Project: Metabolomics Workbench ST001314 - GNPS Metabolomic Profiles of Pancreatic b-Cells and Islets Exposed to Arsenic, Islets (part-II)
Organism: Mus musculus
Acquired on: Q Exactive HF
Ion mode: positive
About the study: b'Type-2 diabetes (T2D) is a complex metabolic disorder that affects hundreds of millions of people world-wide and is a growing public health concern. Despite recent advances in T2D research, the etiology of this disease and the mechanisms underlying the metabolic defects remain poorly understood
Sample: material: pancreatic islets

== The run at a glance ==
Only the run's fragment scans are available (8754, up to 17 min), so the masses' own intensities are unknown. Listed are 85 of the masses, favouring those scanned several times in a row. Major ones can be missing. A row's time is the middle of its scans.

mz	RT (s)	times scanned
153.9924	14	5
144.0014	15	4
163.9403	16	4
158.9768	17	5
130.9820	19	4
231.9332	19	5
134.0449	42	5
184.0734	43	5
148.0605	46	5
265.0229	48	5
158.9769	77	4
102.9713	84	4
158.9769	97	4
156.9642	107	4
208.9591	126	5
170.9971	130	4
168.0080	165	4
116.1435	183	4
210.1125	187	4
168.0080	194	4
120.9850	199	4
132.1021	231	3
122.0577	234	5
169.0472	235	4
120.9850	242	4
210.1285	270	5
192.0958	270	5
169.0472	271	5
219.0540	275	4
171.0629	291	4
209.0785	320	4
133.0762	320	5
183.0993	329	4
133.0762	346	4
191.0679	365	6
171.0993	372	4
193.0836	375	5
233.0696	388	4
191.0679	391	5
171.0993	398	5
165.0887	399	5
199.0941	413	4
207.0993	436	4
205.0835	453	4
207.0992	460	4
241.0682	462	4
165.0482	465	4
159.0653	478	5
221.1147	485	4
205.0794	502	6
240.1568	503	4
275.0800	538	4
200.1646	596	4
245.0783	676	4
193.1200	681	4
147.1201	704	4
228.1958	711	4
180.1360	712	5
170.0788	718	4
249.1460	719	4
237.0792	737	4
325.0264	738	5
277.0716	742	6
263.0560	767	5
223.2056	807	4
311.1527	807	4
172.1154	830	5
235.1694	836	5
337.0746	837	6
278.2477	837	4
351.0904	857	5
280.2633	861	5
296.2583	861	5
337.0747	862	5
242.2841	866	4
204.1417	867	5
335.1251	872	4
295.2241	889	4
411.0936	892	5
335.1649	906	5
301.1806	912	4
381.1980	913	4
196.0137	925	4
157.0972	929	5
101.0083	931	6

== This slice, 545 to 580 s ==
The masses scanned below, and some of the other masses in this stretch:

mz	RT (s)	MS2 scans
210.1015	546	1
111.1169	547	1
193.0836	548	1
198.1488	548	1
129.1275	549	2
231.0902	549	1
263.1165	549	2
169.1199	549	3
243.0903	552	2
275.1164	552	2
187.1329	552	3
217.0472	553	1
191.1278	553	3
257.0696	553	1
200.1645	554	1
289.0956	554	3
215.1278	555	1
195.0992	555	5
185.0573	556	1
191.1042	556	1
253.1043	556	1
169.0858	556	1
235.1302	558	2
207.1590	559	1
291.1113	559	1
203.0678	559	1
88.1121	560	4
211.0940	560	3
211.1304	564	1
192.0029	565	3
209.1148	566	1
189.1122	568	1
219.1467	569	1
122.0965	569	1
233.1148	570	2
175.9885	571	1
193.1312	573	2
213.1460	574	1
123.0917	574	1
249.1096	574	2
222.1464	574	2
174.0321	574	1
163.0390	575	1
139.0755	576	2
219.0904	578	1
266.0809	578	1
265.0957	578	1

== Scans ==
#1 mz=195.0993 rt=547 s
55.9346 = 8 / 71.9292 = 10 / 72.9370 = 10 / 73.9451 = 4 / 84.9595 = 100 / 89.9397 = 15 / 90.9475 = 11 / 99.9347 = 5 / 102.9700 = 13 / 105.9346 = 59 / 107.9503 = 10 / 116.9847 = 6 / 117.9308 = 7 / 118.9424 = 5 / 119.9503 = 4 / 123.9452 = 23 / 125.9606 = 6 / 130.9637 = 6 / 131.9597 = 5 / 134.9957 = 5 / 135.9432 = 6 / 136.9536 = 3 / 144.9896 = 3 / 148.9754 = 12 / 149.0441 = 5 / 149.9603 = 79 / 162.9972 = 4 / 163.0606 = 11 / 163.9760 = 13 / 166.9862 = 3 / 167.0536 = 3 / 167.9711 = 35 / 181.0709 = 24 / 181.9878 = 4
Likely inorganic or metal-containing ion.

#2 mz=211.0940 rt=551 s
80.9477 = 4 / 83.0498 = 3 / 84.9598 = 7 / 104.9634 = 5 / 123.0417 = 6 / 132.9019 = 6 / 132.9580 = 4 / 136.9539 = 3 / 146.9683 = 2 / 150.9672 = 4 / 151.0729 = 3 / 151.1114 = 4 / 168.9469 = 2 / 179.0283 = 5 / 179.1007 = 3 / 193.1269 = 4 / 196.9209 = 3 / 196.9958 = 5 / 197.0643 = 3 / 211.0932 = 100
Likely inorganic or metal-containing ion. A better scan would help confirm this.

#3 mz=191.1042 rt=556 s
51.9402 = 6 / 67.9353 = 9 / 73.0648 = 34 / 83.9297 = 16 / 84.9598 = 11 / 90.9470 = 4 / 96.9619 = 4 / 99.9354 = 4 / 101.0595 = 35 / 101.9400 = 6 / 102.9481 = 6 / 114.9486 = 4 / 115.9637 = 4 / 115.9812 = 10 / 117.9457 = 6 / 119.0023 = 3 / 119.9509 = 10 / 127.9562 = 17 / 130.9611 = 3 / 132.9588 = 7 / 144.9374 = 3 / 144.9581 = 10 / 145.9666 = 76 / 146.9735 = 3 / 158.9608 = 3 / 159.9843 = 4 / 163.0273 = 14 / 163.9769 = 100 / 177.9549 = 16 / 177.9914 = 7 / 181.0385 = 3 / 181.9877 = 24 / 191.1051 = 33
Likely inorganic or metal-containing ion. A better scan would help confirm this.

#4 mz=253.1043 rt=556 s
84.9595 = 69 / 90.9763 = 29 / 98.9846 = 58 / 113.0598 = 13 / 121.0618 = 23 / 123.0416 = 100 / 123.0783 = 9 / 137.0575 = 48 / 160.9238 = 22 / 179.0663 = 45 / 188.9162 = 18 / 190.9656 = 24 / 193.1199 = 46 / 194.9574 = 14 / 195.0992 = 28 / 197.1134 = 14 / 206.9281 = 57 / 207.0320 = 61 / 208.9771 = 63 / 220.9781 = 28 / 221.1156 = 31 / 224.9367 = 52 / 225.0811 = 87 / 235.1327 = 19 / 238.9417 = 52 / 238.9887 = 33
Best ion formula, uncertain: C11H18NaO5+. The call may need more than this one scan. Some main peaks are unassigned, so the spectrum may be mixed.

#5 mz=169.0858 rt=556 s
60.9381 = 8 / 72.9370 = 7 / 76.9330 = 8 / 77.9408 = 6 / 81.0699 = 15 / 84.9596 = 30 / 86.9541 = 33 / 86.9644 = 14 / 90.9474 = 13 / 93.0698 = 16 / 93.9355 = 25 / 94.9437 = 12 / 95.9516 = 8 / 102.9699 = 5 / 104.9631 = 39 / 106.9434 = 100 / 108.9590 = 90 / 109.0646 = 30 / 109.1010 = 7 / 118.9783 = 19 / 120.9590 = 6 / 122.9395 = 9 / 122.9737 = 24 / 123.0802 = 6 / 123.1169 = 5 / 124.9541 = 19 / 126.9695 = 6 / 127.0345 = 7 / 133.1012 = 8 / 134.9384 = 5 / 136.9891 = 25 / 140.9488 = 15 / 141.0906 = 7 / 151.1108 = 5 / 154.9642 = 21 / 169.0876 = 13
Assigned ions: 141.0906 C8H13O2+, 109.0646 C7H9O+, 93.0698 C7H9+, 81.0699 C6H9+. C9H13O3+; most likely C9H12O3 as [M+H]+. No structure assigned. Some main peaks are unassigned, so the spectrum may be mixed.

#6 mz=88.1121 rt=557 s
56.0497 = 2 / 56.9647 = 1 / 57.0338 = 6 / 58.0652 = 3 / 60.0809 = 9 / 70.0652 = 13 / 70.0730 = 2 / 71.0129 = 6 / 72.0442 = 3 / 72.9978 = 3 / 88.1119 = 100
Assigned ions: 60.0809 C3H10N+, 58.0652 C3H8N+. C5H14N+; most likely C5H13N as [M+H]+. No structure assigned.

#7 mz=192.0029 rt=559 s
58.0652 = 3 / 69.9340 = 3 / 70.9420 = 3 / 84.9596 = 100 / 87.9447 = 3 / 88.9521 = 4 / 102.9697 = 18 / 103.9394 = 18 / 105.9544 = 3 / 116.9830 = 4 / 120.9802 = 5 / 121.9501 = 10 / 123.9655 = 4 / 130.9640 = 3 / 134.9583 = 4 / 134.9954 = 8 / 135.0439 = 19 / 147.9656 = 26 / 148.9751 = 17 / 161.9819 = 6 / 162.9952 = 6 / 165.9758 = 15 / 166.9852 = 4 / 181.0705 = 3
Likely inorganic or metal-containing ion.

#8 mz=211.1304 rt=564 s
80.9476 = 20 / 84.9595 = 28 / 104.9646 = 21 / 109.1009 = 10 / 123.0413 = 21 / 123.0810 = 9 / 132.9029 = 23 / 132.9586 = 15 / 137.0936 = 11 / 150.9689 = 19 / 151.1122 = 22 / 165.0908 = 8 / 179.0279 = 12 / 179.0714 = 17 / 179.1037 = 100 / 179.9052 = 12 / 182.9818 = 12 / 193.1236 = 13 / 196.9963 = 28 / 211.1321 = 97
Best ion formula, uncertain: C10H20NaO3+.

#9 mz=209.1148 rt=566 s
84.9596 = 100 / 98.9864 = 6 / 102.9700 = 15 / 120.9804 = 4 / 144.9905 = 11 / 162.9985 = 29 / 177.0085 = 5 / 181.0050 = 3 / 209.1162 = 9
Best ion formula, uncertain: C10H18NaO3+. This ion alone may not settle the call. Some main peaks are unassigned, so the spectrum may be mixed.

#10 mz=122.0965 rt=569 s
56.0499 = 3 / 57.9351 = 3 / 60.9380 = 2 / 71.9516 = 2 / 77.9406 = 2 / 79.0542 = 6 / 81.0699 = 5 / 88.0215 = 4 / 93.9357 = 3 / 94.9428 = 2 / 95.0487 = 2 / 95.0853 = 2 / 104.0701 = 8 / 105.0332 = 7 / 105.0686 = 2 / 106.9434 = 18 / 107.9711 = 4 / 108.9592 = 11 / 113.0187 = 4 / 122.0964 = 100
Best ion formula, uncertain: C8H12N+. The call may need more than this one scan.

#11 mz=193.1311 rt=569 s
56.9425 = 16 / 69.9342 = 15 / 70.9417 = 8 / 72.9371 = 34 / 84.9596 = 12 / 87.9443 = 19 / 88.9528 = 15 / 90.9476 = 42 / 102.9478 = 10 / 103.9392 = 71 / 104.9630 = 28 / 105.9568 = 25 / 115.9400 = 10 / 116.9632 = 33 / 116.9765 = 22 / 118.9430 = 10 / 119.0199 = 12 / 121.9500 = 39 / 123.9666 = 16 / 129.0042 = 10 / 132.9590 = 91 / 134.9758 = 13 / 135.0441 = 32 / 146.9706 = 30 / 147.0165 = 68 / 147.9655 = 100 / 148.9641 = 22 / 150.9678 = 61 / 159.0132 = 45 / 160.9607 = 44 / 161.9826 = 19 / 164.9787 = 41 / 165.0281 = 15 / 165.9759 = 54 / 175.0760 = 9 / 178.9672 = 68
Likely inorganic or metal-containing ion.

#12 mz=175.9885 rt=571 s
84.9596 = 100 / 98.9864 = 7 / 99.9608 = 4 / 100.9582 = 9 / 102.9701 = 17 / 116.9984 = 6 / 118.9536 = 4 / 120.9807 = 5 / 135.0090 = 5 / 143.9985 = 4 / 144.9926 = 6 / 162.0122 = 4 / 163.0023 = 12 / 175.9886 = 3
Likely inorganic or metal-containing ion.

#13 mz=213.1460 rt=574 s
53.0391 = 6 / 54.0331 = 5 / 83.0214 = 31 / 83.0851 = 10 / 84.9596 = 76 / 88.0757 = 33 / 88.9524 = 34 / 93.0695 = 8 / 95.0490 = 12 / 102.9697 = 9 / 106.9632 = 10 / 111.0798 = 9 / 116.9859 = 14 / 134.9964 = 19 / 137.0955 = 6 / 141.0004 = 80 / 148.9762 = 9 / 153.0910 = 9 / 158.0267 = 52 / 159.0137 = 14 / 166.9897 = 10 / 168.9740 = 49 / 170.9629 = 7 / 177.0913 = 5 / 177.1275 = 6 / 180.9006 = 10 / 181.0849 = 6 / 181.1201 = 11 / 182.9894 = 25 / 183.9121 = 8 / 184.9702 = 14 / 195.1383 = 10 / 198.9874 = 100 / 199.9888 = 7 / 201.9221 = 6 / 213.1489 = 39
Precursor loses CH4O to 181.1201.

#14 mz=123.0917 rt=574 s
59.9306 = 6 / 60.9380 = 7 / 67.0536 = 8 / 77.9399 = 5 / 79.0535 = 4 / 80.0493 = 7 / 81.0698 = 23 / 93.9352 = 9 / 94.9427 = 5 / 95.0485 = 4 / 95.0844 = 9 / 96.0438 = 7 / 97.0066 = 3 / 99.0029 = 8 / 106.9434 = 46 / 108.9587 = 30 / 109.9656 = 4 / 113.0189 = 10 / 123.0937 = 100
Not annotated.

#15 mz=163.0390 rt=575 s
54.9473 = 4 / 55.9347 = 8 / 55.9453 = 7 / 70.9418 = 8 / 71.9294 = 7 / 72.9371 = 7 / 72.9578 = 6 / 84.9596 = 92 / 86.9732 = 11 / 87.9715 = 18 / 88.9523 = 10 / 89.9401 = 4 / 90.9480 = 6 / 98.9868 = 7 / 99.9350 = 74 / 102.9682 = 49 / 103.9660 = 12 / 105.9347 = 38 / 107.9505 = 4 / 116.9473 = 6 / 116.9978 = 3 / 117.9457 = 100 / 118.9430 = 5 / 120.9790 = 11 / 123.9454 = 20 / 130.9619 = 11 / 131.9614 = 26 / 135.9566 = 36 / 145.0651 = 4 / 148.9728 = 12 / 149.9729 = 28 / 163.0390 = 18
Likely inorganic or metal-containing ion.

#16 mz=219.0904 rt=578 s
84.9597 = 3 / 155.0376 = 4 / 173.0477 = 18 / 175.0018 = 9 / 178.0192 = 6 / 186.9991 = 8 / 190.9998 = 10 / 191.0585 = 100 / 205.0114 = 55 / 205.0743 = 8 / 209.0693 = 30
Precursor loses C2H4 to 191.0585, C2H6O to 173.0477.

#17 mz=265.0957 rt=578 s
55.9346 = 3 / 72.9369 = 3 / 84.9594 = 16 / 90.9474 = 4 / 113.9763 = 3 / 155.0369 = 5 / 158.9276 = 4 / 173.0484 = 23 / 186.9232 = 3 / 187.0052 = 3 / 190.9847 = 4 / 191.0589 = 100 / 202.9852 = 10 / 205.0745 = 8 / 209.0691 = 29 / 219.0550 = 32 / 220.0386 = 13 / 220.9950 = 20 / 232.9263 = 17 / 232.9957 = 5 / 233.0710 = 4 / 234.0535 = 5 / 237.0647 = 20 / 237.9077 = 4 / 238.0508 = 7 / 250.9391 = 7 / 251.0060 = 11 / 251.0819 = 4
Precursor loses C2H4 to 237.0647, C2H7N to 220.0386.

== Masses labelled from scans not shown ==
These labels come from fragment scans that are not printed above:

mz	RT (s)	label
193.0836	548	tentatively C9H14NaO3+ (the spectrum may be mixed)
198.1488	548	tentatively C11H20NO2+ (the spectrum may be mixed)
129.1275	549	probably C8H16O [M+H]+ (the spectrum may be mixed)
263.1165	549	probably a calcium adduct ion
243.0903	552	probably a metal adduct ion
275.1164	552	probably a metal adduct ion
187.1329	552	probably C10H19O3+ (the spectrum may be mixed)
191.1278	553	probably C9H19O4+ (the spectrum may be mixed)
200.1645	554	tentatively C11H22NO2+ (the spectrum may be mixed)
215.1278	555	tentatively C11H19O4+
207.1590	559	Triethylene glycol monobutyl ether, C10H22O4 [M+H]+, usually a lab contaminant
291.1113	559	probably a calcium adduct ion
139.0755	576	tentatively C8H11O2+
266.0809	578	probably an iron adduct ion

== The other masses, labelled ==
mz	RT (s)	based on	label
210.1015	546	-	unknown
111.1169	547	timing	probably [M+H-H2O]+ of the molecule that gives 129.1275 (C8H16O)
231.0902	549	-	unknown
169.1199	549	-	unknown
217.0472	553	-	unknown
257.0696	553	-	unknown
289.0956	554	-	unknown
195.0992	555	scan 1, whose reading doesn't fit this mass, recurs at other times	unknown (perhaps background, or a peak's tail)
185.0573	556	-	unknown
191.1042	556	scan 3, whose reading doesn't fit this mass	unknown
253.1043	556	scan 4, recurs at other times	tentatively C11H18NaO5+ (the spectrum may be mixed) (perhaps background, or a peak's tail)
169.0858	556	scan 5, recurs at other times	probably C9H12O3 [M+H]+ (the spectrum may be mixed) (perhaps background, or a peak's tail)
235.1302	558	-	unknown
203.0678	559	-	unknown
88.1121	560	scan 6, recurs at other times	probably C5H13N [M+H]+ (perhaps background, or a peak's tail)
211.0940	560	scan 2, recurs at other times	probably an inorganic or metal-containing ion (perhaps background, or a peak's tail)
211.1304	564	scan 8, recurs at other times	tentatively C10H20NaO3+ (perhaps background, or a peak's tail)
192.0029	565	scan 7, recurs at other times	probably an inorganic or metal-containing ion (perhaps background, or a peak's tail)
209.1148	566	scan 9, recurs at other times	tentatively C10H18NaO3+ (the spectrum may be mixed) (perhaps background, or a peak's tail)
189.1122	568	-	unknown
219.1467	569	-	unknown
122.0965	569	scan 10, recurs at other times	tentatively C8H12N+ (perhaps background, or a peak's tail)
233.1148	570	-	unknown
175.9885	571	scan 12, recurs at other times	probably an inorganic or metal-containing ion (perhaps background, or a peak's tail)
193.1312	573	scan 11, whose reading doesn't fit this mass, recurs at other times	unknown (perhaps background, or a peak's tail)
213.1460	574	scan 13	unknown
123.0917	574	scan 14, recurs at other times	unknown (perhaps background, or a peak's tail)
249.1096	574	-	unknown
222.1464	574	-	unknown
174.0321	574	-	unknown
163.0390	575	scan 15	probably an inorganic or metal-containing ion
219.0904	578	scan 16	unknown
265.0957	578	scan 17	unknown

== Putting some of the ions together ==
- At 549 s, 2 masses probably come from one molecule, C8H16O: 129.1275 [M+H]+ and 111.1169 [M+H-H2O]+.